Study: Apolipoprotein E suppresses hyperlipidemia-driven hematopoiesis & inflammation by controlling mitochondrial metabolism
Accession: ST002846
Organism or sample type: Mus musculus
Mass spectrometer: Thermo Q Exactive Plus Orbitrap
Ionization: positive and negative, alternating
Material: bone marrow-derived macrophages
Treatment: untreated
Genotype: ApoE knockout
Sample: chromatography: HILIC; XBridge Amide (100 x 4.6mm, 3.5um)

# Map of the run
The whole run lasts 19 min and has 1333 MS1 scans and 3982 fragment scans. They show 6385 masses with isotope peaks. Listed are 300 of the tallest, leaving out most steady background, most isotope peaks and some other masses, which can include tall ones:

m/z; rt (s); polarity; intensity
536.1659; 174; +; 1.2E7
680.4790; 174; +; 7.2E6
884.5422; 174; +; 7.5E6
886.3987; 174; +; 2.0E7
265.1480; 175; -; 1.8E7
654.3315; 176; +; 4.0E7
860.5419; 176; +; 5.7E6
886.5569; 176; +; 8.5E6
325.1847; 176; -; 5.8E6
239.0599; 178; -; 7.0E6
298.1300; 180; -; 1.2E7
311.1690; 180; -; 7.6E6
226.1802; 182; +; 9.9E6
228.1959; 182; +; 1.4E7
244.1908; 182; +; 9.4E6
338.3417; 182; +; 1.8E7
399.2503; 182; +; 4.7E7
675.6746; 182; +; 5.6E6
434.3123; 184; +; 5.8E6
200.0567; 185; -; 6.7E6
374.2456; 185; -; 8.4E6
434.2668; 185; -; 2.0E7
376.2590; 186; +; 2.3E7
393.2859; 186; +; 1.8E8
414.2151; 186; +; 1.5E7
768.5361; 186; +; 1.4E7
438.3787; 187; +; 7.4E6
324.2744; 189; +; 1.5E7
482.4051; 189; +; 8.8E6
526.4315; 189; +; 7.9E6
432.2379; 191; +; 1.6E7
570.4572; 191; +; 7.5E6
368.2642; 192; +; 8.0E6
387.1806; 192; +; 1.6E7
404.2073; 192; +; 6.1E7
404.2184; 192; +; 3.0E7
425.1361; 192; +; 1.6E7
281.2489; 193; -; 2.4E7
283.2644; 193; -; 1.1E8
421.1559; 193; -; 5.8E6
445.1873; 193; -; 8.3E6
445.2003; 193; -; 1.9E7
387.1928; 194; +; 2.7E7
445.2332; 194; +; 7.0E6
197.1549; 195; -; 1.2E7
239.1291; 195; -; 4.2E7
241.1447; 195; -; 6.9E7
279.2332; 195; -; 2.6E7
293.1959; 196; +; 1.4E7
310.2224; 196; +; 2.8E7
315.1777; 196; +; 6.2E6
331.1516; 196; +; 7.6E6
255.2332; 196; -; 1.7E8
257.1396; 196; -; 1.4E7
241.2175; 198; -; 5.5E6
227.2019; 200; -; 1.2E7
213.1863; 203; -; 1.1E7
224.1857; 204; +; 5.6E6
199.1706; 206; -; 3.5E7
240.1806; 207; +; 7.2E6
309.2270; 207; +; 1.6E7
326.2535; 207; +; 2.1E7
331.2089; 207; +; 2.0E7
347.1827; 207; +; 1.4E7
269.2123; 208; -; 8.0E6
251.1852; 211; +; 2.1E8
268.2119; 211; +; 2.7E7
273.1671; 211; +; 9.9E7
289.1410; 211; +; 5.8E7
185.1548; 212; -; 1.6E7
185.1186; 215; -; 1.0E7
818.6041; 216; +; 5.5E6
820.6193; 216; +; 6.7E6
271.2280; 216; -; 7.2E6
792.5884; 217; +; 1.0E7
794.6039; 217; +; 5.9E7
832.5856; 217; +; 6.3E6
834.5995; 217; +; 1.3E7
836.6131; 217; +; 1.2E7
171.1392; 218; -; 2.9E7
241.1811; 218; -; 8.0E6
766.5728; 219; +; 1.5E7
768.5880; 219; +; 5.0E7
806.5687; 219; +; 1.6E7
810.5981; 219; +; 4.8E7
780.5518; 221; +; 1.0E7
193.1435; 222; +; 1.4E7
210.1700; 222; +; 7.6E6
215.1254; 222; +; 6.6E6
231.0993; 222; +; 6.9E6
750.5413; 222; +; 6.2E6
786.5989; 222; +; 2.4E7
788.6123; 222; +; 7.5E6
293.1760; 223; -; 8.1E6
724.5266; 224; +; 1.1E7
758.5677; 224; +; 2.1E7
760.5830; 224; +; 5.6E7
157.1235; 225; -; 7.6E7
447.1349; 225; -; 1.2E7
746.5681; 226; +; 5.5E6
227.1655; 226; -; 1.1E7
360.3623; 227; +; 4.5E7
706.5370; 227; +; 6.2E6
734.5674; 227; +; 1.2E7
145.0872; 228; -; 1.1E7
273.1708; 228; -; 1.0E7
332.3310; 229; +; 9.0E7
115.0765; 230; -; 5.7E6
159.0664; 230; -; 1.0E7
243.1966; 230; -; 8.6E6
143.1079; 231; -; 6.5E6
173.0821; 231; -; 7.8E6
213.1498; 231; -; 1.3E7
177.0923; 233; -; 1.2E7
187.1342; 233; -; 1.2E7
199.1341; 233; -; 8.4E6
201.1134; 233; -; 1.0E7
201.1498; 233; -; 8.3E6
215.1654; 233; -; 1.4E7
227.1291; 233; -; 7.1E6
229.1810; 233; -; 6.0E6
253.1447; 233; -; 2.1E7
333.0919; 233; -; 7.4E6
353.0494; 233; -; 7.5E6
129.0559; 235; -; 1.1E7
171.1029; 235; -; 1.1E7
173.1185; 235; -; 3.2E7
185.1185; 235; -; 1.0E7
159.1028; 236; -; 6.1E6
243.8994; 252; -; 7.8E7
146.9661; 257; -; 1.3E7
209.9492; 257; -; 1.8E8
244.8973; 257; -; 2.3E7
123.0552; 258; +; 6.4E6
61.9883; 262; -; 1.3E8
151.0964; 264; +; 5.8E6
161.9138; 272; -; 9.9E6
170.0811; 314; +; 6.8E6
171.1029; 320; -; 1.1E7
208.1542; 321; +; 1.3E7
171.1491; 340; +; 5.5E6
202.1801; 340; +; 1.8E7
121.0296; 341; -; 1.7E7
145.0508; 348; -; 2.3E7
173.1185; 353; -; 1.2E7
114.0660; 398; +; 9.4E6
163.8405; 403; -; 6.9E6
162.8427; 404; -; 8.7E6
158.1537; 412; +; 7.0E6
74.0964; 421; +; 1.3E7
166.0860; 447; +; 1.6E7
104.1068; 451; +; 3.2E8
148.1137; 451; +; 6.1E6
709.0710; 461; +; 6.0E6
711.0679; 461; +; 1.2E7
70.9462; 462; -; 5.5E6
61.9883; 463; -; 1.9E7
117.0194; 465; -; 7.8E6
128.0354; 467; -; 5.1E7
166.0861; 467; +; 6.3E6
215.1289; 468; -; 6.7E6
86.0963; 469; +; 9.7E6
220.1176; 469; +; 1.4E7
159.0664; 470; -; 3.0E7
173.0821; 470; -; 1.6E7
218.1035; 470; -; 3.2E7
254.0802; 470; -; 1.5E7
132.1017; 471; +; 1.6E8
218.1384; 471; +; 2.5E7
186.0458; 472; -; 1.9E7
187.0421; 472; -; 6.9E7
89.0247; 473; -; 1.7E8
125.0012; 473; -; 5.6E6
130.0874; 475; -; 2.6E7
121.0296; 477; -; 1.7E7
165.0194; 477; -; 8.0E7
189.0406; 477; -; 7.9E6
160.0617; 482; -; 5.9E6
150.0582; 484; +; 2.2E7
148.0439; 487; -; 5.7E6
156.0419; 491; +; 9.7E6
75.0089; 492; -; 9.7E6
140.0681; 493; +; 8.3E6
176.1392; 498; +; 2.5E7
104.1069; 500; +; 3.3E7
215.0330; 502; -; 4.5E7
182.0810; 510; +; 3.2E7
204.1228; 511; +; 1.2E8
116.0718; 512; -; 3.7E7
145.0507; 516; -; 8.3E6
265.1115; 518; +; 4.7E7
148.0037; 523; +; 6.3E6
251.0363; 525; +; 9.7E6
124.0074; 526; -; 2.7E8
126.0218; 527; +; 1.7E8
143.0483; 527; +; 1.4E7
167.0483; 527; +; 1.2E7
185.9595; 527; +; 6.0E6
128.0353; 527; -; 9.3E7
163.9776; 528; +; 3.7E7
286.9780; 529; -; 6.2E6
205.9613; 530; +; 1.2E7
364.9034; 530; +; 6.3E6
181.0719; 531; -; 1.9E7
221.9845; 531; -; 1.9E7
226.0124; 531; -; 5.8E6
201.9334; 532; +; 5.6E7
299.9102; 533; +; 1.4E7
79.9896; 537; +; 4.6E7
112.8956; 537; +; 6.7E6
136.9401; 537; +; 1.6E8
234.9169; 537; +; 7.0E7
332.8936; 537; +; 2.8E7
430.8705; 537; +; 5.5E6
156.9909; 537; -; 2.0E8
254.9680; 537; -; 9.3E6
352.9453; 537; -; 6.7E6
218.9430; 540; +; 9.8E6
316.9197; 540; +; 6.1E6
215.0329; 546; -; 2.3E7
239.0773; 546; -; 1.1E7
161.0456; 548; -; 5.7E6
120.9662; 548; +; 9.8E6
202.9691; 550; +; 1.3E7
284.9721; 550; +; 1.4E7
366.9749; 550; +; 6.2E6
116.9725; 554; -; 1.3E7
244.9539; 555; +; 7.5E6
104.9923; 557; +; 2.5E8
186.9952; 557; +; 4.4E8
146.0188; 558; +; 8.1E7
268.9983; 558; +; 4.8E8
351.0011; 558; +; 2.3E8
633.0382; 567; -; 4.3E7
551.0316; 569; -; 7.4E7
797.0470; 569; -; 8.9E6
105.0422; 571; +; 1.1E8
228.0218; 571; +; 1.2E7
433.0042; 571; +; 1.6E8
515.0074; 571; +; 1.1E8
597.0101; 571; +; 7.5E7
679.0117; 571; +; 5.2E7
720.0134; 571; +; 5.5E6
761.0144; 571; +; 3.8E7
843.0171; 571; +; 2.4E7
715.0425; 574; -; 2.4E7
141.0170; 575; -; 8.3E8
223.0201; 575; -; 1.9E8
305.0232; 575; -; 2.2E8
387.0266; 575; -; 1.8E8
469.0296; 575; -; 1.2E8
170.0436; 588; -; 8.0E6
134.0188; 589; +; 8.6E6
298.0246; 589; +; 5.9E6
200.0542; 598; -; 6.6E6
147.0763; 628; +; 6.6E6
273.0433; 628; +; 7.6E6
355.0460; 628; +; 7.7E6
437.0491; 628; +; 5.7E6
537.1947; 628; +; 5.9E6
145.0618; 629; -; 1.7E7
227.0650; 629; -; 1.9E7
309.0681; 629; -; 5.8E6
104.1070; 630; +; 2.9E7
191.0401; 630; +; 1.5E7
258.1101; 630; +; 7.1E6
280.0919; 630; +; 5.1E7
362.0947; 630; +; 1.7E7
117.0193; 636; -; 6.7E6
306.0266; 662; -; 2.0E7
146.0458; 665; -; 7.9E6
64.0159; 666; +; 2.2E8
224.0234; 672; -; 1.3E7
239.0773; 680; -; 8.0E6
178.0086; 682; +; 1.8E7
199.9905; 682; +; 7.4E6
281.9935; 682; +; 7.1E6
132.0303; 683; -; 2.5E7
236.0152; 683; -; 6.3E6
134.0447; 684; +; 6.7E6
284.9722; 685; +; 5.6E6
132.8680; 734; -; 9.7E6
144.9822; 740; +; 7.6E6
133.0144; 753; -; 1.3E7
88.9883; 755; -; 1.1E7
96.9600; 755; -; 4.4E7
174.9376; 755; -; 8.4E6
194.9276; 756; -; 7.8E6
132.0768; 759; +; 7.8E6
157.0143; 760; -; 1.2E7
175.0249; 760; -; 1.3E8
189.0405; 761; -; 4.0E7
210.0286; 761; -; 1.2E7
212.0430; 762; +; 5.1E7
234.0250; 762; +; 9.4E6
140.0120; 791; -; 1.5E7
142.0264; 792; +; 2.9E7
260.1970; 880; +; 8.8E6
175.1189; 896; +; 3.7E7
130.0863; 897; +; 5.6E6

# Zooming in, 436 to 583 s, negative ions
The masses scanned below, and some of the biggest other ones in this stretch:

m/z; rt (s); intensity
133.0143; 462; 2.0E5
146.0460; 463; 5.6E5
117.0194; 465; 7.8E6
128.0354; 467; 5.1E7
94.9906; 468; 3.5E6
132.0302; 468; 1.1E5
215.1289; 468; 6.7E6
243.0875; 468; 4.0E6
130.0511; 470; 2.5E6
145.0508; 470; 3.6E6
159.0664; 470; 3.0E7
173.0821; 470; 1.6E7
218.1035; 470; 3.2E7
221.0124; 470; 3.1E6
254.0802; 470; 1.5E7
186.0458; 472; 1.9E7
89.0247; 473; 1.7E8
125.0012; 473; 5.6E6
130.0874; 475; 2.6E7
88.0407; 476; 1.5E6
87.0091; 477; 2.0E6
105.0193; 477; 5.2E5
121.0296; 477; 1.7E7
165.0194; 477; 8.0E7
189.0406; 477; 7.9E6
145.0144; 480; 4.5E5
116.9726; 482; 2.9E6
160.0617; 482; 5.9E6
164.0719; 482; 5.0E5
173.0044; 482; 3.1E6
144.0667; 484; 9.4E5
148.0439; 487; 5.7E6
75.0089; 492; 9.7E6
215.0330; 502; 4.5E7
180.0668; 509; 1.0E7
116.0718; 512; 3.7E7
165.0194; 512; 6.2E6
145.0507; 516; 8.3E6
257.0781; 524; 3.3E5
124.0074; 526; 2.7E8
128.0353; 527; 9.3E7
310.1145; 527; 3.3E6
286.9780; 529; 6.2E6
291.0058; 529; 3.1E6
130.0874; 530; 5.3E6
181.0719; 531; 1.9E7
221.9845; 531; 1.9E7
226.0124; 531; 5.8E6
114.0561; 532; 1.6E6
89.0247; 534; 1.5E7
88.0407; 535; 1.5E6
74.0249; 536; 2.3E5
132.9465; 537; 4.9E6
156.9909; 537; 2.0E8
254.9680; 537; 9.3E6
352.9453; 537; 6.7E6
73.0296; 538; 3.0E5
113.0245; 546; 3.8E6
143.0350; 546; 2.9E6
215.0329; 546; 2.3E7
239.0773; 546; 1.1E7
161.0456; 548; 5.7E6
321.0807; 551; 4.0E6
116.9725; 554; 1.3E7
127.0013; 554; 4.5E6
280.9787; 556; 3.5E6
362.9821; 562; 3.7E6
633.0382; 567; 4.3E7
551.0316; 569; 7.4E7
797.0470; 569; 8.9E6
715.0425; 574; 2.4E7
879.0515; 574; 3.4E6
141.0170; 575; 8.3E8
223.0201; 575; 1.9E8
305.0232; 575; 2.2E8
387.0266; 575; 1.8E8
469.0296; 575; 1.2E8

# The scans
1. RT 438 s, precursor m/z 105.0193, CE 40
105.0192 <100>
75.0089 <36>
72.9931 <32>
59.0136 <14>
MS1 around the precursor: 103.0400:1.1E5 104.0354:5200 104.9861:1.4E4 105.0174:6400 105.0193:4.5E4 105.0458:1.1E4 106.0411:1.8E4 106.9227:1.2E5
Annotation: The ion is C3H5O4-.
Annotated peaks: m/z 59.0136 C2H3O2-; m/z 72.9931 C2HO3-; m/z 75.0089 C2H3O3-; m/z 105.0192 C3H5O4- precursor

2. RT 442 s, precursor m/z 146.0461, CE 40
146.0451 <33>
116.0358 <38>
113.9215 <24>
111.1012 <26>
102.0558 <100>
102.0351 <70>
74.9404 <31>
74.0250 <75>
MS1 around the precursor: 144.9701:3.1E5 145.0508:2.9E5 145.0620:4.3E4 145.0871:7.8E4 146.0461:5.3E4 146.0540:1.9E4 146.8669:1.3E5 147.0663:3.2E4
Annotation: The ion is C5H8NO4-. Class: Carboxylic acids and derivatives.
Annotated peaks: m/z 74.0250 C2H4NO2-; m/z 102.0558 C4H8NO2-; m/z 116.0358 C4H6NO3-; m/z 146.0451 C5H8NO4- precursor

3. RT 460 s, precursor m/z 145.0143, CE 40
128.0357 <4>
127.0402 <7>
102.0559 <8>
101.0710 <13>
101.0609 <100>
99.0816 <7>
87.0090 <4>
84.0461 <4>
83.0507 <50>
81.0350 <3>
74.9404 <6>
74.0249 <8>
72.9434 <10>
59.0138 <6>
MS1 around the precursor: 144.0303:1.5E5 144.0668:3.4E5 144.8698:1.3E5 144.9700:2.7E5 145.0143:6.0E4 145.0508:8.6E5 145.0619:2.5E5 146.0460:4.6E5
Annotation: The ion is C5H5O5-. Much of the strong signal is not assigned to this ion. The spectrum may be mixed.

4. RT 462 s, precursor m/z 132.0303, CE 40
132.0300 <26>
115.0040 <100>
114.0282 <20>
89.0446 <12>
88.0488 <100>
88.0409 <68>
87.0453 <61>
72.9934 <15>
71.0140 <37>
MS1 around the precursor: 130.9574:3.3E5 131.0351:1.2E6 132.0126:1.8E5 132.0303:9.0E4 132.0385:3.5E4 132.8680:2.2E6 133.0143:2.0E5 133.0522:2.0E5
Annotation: The ion is C4H6NO4-. Class: Carboxylic acids and derivatives.
Annotated peaks: m/z 71.0140 C3H3O2-; m/z 72.9934 C2HO3-; m/z 88.0409 C3H6NO2-; m/z 115.0040 C4H3O4-; m/z 132.0300 C4H6NO4- precursor

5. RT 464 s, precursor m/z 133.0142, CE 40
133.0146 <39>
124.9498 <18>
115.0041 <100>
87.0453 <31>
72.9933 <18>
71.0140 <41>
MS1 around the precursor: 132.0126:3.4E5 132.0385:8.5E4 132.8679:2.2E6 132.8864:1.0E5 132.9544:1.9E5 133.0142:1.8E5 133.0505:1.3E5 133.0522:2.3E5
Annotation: The ion is C4H5O5-.
Annotated peaks: m/z 71.0140 C3H3O2-; m/z 72.9933 C2HO3-; m/z 115.0041 C4H3O4-; m/z 133.0146 C4H5O5- precursor

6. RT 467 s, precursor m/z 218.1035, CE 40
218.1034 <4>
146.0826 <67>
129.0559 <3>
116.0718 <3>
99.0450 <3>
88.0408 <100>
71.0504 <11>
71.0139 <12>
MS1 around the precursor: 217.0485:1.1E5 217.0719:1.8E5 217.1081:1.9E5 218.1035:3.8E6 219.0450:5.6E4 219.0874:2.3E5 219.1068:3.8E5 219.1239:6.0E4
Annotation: [M-H]-, C9H17NO5, C(=O)(NCCC(=O)O)C(O)C(C)(C)CO, pantothenic acid [level 2].
Annotated peaks: m/z 71.0139 C3H3O2-; m/z 71.0504 C4H7O-; m/z 88.0408 C3H6NO2-; m/z 99.0450 C5H7O2-; m/z 116.0718 C5H10NO2-; m/z 129.0559 C6H9O3-; m/z 146.0826 C6H12NO3-; m/z 218.1034 C9H16NO5- precursor

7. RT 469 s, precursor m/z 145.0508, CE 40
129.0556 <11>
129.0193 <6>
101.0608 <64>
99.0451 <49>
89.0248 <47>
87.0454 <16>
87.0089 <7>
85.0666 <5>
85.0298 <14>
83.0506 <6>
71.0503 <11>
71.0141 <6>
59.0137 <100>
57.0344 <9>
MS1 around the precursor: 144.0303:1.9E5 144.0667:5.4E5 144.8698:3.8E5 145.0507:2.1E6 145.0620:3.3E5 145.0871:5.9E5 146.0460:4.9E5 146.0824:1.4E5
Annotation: The ion is C6H9O4-.
Annotated peaks: m/z 57.0344 C3H5O-; m/z 59.0137 C2H3O2-; m/z 71.0141 C3H3O2-; m/z 71.0503 C4H7O-; m/z 83.0506 C5H7O-; m/z 85.0298 C4H5O2-; m/z 87.0089 C3H3O3-; m/z 87.0454 C4H7O2-; m/z 89.0248 C3H5O3-; m/z 99.0451 C5H7O2-; m/z 101.0608 C5H9O2-; m/z 129.0193 C5H5O4-

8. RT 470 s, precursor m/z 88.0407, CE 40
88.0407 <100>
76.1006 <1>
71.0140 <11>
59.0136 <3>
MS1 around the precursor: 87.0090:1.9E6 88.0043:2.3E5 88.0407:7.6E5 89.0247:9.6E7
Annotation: The ion is C3H6NO2-.
Annotated peaks: m/z 59.0136 C2H3O2-; m/z 71.0140 C3H3O2-; m/z 88.0407 C3H6NO2- precursor

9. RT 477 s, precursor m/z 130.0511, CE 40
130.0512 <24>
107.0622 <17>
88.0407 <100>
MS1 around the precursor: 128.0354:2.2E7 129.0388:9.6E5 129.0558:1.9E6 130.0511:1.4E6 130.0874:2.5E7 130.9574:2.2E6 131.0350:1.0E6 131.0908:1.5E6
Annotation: The ion is C5H8NO3-. This scan alone may not settle the call. The spectrum may be mixed.
Annotated peaks: m/z 88.0407 C3H6NO2-; m/z 130.0512 C5H8NO3- precursor

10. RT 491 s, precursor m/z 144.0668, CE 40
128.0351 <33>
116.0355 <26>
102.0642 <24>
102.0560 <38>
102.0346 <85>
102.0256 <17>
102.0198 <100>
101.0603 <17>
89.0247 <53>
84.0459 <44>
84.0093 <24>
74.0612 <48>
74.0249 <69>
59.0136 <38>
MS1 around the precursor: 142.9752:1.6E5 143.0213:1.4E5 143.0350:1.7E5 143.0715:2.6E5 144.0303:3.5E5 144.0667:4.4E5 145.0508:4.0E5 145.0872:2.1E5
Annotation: The ion is C6H10NO3-. Class: Carboxylic acids and derivatives.
Annotated peaks: m/z 59.0136 C2H3O2-; m/z 74.0249 C2H4NO2-; m/z 74.0612 C3H8NO-; m/z 84.0093 C3H2NO2-; m/z 84.0459 C4H6NO-; m/z 89.0247 C3H5O3-; m/z 101.0603 C5H9O2-; m/z 102.0198 C3H4NO3-; m/z 102.0560 C4H8NO2-; m/z 116.0355 C4H6NO3-; m/z 128.0351 C5H6NO3-

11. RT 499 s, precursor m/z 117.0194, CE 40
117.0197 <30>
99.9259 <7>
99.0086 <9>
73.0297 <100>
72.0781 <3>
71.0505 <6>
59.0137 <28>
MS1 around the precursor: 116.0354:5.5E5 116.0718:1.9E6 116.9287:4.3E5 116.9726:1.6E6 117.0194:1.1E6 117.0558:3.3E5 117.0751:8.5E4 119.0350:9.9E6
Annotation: The ion is C4H5O4-.
Annotated peaks: m/z 59.0137 C2H3O2-; m/z 73.0297 C3H5O2-; m/z 99.0086 C4H3O3-; m/z 117.0197 C4H5O4- precursor

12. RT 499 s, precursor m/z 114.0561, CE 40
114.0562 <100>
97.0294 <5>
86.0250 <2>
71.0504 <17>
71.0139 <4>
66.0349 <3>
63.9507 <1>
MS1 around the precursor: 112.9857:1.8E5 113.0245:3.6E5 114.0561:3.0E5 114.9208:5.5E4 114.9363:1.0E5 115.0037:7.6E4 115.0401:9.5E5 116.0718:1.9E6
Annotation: C5H8NO2-; most likely C5H9NO2 as [M-H]-. No structure assigned.
Ranked candidates for C5H9NO2 [M-H]-: Allylglycine, C=CCC(N)C(=O)O, p=0.13; 3-aminocyclobutane-1-carboxylic acid, NC1CC(C(=O)O)C1, p=0.09; Proline, O=C(O)C1CCCN1, p=0.05; 4-methylazetidine-2-carboxylic acid, CC1CC(C(=O)O)N1, p=0.04; 2-amino-1-methylcyclopropane-1-carboxylic acid, CC1(C(=O)O)CC1N, p=0.03; none of these, p=0.66
Annotated peaks: m/z 66.0349 C4H4N-; m/z 71.0139 C3H3O2-; m/z 71.0504 C4H7O-; m/z 86.0250 C3H4NO2-; m/z 97.0294 C5H5O2-; m/z 114.0562 C5H8NO2- precursor

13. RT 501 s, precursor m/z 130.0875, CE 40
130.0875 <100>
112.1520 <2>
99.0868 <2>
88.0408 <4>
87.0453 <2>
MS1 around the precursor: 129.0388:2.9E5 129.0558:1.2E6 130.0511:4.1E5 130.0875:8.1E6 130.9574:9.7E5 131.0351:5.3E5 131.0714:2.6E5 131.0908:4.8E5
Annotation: The ion is C6H12NO2-.
Annotated peaks: m/z 87.0453 C4H7O2-; m/z 88.0408 C3H6NO2-; m/z 130.0875 C6H12NO2- precursor

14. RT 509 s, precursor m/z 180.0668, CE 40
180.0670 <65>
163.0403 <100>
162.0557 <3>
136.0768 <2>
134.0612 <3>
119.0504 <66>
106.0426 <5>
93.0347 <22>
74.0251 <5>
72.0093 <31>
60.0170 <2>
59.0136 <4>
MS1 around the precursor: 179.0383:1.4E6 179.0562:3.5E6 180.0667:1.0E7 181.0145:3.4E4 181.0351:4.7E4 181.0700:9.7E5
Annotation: C9H11NO3, seen as [M-H]-. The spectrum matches Tyrosine, NC(Cc1ccc(O)cc1)C(=O)O (MSI level 2). Compound class: Organic acids and derivatives > Carboxylic acids and derivatives.
Annotated peaks: m/z 59.0136 C2H3O2- acetate or sugar cross-ring ion; m/z 72.0093 C2H2NO2-; m/z 74.0251 C2H4NO2- glycinate; m/z 93.0347 C6H5O-; m/z 119.0504 C8H7O-; m/z 134.0612 C8H8NO-; m/z 136.0768 C8H10NO-; m/z 162.0557 C9H8NO2-; m/z 163.0403 C9H7O3-; m/z 180.0670 C9H10NO3- precursor

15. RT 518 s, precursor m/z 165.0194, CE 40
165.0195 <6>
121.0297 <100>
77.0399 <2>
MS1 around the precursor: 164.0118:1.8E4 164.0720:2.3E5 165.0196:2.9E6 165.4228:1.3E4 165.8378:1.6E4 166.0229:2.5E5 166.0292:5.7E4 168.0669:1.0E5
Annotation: C8H5O4-; most likely C8H6O4 as [M-H]-. No structure assigned.
Annotated peaks: m/z 121.0297 C7H5O2-; m/z 165.0195 C8H5O4- precursor

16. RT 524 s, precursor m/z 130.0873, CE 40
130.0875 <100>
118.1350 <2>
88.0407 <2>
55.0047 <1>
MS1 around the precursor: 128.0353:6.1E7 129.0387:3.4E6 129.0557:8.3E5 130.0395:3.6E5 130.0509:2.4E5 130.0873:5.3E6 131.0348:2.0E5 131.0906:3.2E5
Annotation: The ion is C6H12NO2-.

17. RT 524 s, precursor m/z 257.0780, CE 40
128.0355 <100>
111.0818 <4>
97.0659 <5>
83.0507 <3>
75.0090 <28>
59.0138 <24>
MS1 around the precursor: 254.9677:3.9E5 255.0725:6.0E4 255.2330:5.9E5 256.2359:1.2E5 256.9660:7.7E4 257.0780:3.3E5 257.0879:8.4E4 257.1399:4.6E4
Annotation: The ion is C10H13N2O6-.
Annotated peaks: m/z 59.0138 C2H3O2-; m/z 75.0090 C2H3O3-; m/z 97.0659 C6H9O-; m/z 128.0355 C5H6NO3-

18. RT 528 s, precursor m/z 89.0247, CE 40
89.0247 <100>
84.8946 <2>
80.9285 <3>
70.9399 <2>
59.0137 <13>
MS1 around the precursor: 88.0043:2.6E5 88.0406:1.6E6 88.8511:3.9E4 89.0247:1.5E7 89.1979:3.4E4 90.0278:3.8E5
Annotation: Best ion formula, uncertain: C3H5O3-.
Ranked candidates for C3H6O3 [M-H]-: 3-hydroxypropionic acid, O=C(O)CCO, p=0.36; none of these, p=0.64
Annotated peaks: m/z 59.0137 C2H3O2-; m/z 89.0247 C3H5O3- precursor

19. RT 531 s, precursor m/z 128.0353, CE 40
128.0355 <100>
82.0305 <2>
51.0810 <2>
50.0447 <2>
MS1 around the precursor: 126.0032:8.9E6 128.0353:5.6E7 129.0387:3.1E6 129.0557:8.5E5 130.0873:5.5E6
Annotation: The ion is C5H6NO3-.

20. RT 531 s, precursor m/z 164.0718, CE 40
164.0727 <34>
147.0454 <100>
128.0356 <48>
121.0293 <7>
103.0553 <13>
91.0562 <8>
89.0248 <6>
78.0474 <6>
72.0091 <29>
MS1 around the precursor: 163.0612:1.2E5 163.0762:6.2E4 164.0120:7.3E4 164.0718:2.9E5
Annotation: [M-H]- of C9H11NO2; probably Phenylalanine, NC(Cc1ccccc1)C(=O)O or a near isomer. Class: Carboxylic acids and derivatives.
Ranked candidates for C9H11NO2 [M-H]-: Phenylalanine, NC(Cc1ccccc1)C(=O)O, p=0.47; none of these, p=0.53
Annotated peaks: m/z 72.0091 C2H2NO2-; m/z 91.0562 C7H7-; m/z 103.0553 C8H7-; m/z 121.0293 C7H5O2-; m/z 147.0454 C9H7O2-; m/z 164.0727 C9H10NO2- precursor

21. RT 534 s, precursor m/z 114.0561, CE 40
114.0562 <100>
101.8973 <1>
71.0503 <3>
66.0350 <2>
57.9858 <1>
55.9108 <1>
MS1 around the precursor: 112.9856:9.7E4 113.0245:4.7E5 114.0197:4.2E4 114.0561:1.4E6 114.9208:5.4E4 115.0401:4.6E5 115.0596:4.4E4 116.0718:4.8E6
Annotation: C5H8NO2-; most likely C5H9NO2 as [M-H]-. No structure assigned.
Annotated peaks: m/z 66.0350 C4H4N-; m/z 71.0503 C4H7O-; m/z 114.0562 C5H8NO2- precursor

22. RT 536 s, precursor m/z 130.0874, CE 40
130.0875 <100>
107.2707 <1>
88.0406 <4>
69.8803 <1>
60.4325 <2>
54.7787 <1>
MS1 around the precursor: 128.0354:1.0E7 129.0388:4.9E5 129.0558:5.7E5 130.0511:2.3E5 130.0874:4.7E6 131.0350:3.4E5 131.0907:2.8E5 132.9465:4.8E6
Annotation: The ion is C6H12NO2-. This scan alone may not settle the call.

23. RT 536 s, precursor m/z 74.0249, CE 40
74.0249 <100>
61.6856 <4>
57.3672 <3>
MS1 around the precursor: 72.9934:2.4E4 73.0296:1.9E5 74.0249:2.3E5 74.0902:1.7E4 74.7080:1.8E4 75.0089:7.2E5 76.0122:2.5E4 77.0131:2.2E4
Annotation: The ion is C2H4NO2-. Possibly formed in the source.

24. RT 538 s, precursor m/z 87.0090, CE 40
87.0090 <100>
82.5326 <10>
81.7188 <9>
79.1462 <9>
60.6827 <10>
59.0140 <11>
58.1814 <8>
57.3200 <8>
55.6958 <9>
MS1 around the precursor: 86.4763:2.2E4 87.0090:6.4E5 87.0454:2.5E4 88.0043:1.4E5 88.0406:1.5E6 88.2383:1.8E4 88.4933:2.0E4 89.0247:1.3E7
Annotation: Best ion formula, uncertain: C3H3O3-. This scan alone may not settle the call.

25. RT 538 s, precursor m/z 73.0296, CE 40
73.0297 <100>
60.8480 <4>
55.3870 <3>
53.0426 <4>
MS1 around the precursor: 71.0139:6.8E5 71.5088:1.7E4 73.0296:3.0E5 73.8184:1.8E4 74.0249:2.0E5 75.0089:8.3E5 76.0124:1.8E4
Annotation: Best ion formula, uncertain: C3H5O2-. This scan alone may not settle the call.

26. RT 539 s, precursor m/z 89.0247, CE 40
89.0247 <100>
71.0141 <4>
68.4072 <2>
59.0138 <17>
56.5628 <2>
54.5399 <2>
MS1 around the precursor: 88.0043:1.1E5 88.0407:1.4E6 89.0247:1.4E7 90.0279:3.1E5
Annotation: C3H5O3-; most likely C3H6O3 as [M-H]-. No structure assigned. Class: Organooxygen compounds.
Ranked candidates for C3H6O3 [M-H]-: Glyceraldehyde, O=CC(O)CO, p=0.28; 3-hydroxypropionic acid, O=C(O)CCO, p=0.16; Lactic acid, CC(O)C(=O)O, p=0.05; none of these, p=0.51
Annotated peaks: m/z 59.0138 C2H3O2-; m/z 71.0141 C3H3O2-; m/z 89.0247 C3H5O3- precursor

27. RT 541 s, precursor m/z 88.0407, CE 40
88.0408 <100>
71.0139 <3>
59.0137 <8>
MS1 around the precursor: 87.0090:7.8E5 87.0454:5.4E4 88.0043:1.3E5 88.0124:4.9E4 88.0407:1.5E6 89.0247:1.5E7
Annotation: Likely beta-Alanine, NCCC(=O)O (C3H7NO2, [M-H]-).
Ranked candidates for C3H7NO2 [M-H]-: beta-Alanine, NCCC(=O)O, p=0.80; 3-aminoprop-1-ene-1,2-diol, NCC(O)=CO, p=0.04; none of these, p=0.16
Annotated peaks: m/z 59.0137 C2H3O2- acetate or sugar cross-ring ion; m/z 71.0139 C3H3O2-; m/z 88.0408 C3H6NO2- precursor

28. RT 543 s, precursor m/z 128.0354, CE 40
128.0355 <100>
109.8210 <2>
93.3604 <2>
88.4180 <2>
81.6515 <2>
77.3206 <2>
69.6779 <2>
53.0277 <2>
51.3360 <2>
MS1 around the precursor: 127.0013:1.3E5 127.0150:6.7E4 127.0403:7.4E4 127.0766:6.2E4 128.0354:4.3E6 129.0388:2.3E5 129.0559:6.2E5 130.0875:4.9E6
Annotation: The ion is C5H6NO3-. This scan alone may not settle the call.

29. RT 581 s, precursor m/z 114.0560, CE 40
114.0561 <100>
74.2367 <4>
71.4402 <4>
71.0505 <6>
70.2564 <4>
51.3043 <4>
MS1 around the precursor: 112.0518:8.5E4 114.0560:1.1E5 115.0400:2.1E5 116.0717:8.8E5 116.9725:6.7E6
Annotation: The ion is C5H8NO2-. This scan alone may not settle the call.

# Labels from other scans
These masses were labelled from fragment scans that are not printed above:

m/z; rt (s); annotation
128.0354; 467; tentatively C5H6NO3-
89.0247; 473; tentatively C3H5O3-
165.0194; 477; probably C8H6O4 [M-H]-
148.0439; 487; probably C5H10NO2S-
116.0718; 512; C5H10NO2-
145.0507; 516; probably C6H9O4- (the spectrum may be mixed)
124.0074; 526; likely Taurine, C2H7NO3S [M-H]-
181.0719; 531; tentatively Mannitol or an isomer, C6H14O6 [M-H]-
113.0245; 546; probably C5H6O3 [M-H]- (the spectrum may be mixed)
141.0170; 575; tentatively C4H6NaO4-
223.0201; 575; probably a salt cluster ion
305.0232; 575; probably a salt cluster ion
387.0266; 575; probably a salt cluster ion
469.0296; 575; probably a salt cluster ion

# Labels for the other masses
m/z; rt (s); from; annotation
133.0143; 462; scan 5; C4H5O5-
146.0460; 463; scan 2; C5H8NO4-
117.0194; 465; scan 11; C4H5O4-
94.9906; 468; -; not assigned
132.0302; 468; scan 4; C4H6NO4-
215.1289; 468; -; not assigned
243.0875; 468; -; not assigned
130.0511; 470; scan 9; probably C5H8NO3- (the spectrum may be mixed)
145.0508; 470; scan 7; C6H9O4-
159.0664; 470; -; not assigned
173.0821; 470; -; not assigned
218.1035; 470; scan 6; putatively pantothenic acid, C9H17NO5 [M-H]-
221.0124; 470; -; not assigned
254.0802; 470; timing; probably [M+Cl]- of the molecule that gives 218.1035 (putatively pantothenic acid)
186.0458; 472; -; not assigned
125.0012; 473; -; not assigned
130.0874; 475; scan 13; C6H12NO2-
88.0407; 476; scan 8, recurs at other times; C3H6NO2- (perhaps background, or a peak's tail)
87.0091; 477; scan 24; tentatively C3H3O3-
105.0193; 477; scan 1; C3H5O4-
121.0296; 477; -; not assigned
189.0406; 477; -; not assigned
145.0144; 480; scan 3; probably C5H5O5- (the spectrum may be mixed)
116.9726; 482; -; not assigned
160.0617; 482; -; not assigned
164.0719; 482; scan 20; likely Phenylalanine or an isomer, C9H11NO2 [M-H]-
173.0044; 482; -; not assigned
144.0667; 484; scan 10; C6H10NO3-
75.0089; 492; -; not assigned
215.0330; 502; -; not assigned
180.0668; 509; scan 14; putatively Tyrosine, C9H11NO3 [M-H]-
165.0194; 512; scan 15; probably C8H6O4 [M-H]-
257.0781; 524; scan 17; C10H13N2O6-
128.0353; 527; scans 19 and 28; probably C5H6NO3-
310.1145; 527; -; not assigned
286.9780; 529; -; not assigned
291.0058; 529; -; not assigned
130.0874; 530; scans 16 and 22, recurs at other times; probably C6H12NO2- (perhaps background, or a peak's tail)
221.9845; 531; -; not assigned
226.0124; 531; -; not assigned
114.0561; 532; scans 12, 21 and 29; probably C5H9NO2 [M-H]-
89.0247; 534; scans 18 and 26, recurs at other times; probably C3H6O3 [M-H]- (perhaps background, or a peak's tail)
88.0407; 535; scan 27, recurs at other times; likely beta-Alanine, C3H7NO2 [M-H]- (perhaps background, or a peak's tail)
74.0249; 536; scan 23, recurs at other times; probably C2H4NO2- (perhaps background, or a peak's tail)
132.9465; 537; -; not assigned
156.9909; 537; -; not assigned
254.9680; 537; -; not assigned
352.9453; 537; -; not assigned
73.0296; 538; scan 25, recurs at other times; tentatively C3H5O2- (perhaps background, or a peak's tail)
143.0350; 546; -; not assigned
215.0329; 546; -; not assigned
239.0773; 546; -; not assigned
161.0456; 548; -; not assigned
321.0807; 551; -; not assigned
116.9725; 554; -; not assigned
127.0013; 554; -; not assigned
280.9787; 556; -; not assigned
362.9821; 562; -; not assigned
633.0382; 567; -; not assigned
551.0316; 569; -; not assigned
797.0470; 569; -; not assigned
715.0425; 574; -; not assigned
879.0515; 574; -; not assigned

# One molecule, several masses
- At 470 s, 2 masses probably come from one molecule, putatively pantothenic acid (C9H17NO5): 218.1035 [M-H]- and 254.0802 [M+Cl]-.